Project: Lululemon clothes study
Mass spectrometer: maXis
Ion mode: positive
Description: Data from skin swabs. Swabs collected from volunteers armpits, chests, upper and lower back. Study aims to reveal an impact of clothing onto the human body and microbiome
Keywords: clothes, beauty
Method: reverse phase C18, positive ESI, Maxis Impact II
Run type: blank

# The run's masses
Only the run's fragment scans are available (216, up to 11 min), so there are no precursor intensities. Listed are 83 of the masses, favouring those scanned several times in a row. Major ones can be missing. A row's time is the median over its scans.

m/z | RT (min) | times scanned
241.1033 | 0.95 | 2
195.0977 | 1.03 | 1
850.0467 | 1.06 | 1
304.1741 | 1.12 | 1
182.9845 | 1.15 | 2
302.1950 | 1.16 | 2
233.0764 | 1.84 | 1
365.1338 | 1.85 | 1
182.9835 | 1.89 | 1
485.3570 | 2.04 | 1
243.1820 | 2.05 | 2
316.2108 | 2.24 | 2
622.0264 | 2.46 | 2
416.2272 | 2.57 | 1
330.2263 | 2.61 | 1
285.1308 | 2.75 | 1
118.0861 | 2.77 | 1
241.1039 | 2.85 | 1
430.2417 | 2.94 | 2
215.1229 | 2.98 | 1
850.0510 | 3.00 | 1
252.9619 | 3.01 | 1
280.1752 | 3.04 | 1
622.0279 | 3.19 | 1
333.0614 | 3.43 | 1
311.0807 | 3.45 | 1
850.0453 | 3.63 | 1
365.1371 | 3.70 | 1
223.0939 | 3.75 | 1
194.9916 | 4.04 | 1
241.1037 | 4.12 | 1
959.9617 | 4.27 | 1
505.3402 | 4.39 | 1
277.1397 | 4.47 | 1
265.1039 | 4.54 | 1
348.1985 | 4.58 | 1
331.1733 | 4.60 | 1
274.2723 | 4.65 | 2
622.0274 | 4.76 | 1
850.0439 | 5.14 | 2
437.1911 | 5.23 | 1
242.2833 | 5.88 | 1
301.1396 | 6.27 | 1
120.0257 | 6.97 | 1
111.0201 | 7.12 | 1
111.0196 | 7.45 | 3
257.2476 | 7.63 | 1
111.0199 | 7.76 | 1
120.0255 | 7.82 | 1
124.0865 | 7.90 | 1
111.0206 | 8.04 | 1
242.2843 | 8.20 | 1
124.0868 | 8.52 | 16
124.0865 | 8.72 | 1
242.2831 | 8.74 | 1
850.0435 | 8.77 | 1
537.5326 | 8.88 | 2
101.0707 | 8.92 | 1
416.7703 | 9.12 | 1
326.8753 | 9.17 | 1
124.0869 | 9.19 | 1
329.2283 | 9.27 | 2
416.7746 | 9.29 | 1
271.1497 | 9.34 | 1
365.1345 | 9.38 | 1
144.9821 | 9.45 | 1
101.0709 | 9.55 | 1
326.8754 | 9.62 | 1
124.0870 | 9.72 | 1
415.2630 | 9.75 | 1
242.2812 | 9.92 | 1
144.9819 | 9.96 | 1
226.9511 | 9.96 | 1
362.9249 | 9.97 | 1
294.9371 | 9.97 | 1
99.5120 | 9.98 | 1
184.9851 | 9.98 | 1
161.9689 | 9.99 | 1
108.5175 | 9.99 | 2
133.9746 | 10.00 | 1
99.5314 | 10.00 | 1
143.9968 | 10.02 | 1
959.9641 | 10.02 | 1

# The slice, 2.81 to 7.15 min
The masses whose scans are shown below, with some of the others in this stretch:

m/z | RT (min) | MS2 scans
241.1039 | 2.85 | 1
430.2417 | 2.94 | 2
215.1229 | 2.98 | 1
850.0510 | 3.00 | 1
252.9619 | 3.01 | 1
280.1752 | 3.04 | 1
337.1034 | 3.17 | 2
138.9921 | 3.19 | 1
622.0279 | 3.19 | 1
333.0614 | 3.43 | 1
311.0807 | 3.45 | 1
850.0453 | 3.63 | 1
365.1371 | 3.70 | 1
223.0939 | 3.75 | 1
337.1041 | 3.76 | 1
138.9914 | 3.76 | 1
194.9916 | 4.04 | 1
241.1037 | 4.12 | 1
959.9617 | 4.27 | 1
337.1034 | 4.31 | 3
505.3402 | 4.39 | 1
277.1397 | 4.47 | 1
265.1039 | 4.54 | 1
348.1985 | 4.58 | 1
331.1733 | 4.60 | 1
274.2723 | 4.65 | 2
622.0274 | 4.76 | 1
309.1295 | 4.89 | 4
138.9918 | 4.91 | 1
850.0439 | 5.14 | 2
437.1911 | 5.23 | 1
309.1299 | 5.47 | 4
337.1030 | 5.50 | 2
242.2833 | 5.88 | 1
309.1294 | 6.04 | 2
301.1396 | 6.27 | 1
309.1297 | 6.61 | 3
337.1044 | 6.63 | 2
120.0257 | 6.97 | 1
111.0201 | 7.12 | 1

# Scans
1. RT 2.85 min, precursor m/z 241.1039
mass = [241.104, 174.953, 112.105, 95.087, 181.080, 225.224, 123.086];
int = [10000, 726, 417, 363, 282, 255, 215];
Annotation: Ion formula probably C10H18NaO5+. This ion alone may not settle the call.

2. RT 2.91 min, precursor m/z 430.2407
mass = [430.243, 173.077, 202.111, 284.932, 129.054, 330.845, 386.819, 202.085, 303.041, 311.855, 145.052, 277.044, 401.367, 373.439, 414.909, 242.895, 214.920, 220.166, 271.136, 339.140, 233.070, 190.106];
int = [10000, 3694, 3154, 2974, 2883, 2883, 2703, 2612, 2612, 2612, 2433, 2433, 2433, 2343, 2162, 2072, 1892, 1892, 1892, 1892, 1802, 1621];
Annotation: Ion formula probably C21H36NO8+. This scan alone may not settle the call. Some main peaks are unassigned, so the spectrum may be mixed.

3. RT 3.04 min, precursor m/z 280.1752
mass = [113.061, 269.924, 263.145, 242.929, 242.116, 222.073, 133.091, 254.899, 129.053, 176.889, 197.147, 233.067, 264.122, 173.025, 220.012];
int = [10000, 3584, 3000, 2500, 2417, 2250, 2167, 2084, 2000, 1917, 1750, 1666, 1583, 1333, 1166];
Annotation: Ion formula probably C12H26NO6+. This scan alone may not settle the call. Some main peaks are unassigned, so the spectrum may be mixed.

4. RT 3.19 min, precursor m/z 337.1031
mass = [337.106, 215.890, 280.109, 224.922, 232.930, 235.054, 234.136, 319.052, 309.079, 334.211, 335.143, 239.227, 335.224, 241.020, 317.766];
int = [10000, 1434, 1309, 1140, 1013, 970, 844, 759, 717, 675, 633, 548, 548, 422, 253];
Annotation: Ion formula probably C18H18NaO5+. This ion alone may not settle the call.

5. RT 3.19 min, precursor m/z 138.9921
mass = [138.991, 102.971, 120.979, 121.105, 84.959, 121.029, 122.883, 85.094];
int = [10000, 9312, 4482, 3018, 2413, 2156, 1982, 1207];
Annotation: Likely inorganic or metal-containing ion. Estimated probability 0.80.

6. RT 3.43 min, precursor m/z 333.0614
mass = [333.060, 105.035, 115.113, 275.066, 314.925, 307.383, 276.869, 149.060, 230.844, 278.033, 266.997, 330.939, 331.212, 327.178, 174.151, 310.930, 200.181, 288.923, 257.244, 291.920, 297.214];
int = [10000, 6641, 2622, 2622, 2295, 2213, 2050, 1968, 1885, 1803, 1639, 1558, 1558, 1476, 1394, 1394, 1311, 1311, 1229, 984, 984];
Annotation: Ion formula C12H14N4NaO4S+; adduct and structure open. This ion alone may not settle the call.

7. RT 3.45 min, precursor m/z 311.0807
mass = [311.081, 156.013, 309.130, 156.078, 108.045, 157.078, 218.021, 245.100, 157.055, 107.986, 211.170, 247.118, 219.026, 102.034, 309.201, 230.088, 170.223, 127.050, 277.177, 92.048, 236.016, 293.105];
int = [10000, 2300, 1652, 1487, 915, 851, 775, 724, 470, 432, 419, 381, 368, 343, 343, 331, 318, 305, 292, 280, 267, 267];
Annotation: Tentatively Sulfadimethoxine, COc1cc(NS(=O)(=O)c2ccc(N)cc2)nc(OC)n1 (C12H14N4O4S, [M+H]+). Estimated probability 0.56. Class: Benzene and substituted derivatives.
Fragment ions:
- 311.081 = precursor
- 247.118 = C12H15N4O2+ loss of O2S
- 157.055 = C5H9N4S+
- 156.078 = C6H10N3O2+
- 156.013 = C6H6NO2S+
- 127.050 = C5H7N2O2+
- 108.045 = C6H6NO+
- 102.034 = C7H4N+
Structure candidates for C12H14N4O4S [M+H]+, most likely first:
- Sulfadimethoxine, COc1cc(NS(=O)(=O)c2ccc(N)cc2)nc(OC)n1, p=56%
- sulphamoprine, COc1cc(OC)nc(NS(=O)(=O)c2ccc(N)cc2)n1, p=9%
- Sulfadoxine, COc1ncnc(NS(=O)(=O)c2ccc(N)cc2)c1OC, p=7%
- none of these, p=28%

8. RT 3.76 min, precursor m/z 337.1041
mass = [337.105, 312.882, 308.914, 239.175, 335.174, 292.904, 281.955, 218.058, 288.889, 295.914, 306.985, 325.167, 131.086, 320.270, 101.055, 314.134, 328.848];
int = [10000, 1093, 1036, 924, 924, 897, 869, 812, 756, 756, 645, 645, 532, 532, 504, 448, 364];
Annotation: Ion formula C18H18NaO5+; adduct and structure open. This ion alone may not settle the call.

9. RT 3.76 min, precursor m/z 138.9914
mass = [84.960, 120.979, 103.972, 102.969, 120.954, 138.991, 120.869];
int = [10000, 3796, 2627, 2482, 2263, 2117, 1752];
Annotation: Likely calcium adduct ion: CaCH7O5+. Estimated probability 0.79.

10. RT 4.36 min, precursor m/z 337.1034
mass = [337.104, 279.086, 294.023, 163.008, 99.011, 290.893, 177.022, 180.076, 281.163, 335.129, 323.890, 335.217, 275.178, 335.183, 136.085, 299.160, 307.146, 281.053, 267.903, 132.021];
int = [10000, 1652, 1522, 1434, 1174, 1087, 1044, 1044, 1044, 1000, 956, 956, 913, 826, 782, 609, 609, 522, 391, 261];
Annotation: Ion formula probably C18H18NaO5+. This ion alone may not settle the call.

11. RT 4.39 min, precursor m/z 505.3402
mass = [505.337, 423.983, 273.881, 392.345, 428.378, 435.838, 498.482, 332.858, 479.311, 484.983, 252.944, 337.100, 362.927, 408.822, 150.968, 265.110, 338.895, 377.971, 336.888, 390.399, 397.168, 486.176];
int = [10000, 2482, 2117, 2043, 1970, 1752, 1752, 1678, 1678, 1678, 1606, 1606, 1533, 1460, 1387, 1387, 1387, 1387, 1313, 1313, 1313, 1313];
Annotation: Ion formula probably C24H50NaO9+. This ion alone may not settle the call. Some main peaks are unassigned, so the spectrum may be mixed.

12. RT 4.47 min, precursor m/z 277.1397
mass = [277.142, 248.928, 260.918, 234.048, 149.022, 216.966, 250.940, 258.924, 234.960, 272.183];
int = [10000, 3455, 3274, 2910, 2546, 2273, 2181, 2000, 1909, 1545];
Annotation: Ion formula probably C14H22NaO4+. This ion alone may not settle the call. Some main peaks are unassigned, so the spectrum may be mixed.

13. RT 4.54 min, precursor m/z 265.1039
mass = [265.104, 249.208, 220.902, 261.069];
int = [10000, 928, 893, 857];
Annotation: Ion formula probably C12H18NaO5+. This ion alone may not settle the call.

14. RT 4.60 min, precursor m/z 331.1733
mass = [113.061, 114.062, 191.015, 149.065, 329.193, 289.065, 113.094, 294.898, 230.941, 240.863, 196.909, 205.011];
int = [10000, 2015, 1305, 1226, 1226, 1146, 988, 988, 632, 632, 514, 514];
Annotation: Ion formula probably C16H27O7+. This ion alone may not settle the call. Estimated probability 0.53.
Fragment ions:
- 113.094 = C7H13O+
- 113.061 = C6H9O2+

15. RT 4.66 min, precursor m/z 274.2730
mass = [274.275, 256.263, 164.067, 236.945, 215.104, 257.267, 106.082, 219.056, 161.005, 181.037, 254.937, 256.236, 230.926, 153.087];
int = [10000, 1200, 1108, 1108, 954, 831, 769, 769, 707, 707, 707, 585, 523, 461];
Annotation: Ion formula probably C16H36NO2+.

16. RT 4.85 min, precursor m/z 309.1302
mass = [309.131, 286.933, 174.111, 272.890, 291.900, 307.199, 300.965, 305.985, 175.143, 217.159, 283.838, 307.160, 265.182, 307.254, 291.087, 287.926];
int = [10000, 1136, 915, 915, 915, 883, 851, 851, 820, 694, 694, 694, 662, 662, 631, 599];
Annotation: Ion formula probably C14H22NaO6+. This ion alone may not settle the call.

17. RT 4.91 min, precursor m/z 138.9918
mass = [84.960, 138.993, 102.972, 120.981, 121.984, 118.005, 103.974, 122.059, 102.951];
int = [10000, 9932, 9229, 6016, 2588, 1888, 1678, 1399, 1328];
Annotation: Likely calcium adduct ion: CaCH7O5+. Estimated probability 0.84.

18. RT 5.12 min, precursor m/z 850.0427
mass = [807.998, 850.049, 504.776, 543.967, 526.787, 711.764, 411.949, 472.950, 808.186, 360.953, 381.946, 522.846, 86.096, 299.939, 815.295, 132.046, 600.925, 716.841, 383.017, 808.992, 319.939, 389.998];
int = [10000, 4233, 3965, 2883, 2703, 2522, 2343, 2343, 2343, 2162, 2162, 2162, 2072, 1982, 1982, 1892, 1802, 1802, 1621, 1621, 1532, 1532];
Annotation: Mass differences fit C3H6 to 807.998. By mass alone: 86.096 C5H12N+.

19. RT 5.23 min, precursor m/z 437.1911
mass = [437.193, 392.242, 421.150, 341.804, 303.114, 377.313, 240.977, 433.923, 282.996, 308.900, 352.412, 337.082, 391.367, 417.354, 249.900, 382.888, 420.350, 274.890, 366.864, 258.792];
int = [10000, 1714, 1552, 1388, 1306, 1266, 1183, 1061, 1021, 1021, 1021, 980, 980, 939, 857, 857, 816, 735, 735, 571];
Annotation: Ion formula probably C24H30NaO6+. This ion alone may not settle the call.

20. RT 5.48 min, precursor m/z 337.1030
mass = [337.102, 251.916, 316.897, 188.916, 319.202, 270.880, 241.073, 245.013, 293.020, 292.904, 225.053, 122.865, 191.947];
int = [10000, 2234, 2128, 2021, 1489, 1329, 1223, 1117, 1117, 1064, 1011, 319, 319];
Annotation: Ion formula probably C18H18NaO5+. This ion alone may not settle the call. Some main peaks are unassigned, so the spectrum may be mixed.

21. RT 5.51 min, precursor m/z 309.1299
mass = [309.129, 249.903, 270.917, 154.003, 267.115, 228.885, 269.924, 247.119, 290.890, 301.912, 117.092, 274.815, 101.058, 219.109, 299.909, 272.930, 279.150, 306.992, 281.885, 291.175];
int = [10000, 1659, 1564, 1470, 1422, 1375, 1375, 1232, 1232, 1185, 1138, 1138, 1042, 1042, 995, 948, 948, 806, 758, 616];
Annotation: Ion formula probably C14H22NaO6+. This ion alone may not settle the call.

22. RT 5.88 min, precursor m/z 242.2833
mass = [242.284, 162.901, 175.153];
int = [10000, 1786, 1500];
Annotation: Ion formula probably C16H36N+. This scan alone may not settle the call.

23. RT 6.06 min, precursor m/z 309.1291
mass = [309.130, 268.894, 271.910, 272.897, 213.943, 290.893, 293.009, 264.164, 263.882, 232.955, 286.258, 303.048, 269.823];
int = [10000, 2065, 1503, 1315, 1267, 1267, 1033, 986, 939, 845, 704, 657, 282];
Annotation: Ion formula probably C14H22NaO6+. This ion alone may not settle the call.

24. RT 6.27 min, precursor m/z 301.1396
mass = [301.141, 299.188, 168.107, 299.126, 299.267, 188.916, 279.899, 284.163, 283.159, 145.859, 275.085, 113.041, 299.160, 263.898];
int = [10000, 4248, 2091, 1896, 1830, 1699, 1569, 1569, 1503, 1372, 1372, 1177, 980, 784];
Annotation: Ion formula probably C16H22NaO4+. This scan alone may not settle the call.

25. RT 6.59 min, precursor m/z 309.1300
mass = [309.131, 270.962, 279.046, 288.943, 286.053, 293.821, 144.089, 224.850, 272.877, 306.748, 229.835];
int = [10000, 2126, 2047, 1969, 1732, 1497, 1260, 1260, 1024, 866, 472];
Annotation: Ion formula probably C14H22NaO6+. This ion alone may not settle the call.

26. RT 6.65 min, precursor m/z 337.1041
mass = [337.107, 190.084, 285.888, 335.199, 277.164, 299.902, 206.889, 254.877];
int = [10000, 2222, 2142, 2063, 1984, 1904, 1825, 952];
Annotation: Ion formula probably C18H18NaO5+. This ion alone may not settle the call.

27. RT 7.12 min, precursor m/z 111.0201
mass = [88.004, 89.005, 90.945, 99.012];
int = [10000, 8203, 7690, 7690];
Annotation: Ion formula probably C2H8O3P+. Some main peaks are unassigned, so the spectrum may be mixed.

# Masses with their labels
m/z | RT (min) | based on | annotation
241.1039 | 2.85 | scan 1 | tentatively C10H18NaO5+
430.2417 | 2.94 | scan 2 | tentatively C21H36NO8+ (the spectrum may be mixed)
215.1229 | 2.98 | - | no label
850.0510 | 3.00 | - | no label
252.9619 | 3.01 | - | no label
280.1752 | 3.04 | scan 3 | tentatively C12H26NO6+ (the spectrum may be mixed)
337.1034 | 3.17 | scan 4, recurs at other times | tentatively C18H18NaO5+ (perhaps background, or a peak's tail)
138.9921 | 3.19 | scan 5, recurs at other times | probably an inorganic or metal-containing ion (perhaps background, or a peak's tail)
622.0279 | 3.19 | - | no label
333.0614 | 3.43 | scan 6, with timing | probably [M+Na]+ of the molecule that gives 311.0807 (tentatively Sulfadimethoxine), often an added standard
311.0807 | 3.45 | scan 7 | tentatively Sulfadimethoxine, C12H14N4O4S [M+H]+, often an added standard
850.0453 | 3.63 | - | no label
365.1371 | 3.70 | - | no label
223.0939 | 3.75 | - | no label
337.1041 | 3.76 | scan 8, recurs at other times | probably C18H18NaO5+ (perhaps background, or a peak's tail)
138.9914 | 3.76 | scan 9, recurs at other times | probably a calcium adduct ion (perhaps background, or a peak's tail)
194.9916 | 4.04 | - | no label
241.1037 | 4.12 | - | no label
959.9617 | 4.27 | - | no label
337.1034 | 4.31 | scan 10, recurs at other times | tentatively C18H18NaO5+ (perhaps background, or a peak's tail)
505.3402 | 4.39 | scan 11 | tentatively C24H50NaO9+ (the spectrum may be mixed)
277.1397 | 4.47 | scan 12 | tentatively C14H22NaO4+ (the spectrum may be mixed)
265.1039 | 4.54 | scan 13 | tentatively C12H18NaO5+
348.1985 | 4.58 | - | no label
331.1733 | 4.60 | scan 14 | tentatively C16H27O7+
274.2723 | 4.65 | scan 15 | tentatively C16H36NO2+
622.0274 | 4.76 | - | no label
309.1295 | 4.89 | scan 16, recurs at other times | tentatively C14H22NaO6+ (perhaps background, or a peak's tail)
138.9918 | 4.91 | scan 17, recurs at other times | probably a calcium adduct ion (perhaps background, or a peak's tail)
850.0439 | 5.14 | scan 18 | no label
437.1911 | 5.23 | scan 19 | tentatively C24H30NaO6+
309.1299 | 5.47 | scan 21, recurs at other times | tentatively C14H22NaO6+ (perhaps background, or a peak's tail)
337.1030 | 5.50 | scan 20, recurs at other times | tentatively C18H18NaO5+ (the spectrum may be mixed) (perhaps background, or a peak's tail)
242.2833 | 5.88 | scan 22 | tentatively C16H36N+
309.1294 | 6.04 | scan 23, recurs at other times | tentatively C14H22NaO6+ (perhaps background, or a peak's tail)
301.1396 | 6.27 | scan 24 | tentatively C16H22NaO4+
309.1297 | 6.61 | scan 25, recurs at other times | tentatively C14H22NaO6+ (perhaps background, or a peak's tail)
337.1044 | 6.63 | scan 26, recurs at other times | tentatively C18H18NaO5+ (perhaps background, or a peak's tail)
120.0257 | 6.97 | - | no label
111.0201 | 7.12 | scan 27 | tentatively C2H8O3P+ (the spectrum may be mixed)

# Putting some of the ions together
- At 3.45 min, 2 masses probably come from one molecule, tentatively Sulfadimethoxine (C12H14N4O4S), often an added standard: 311.0807 [M+H]+ and 333.0614 [M+Na]+.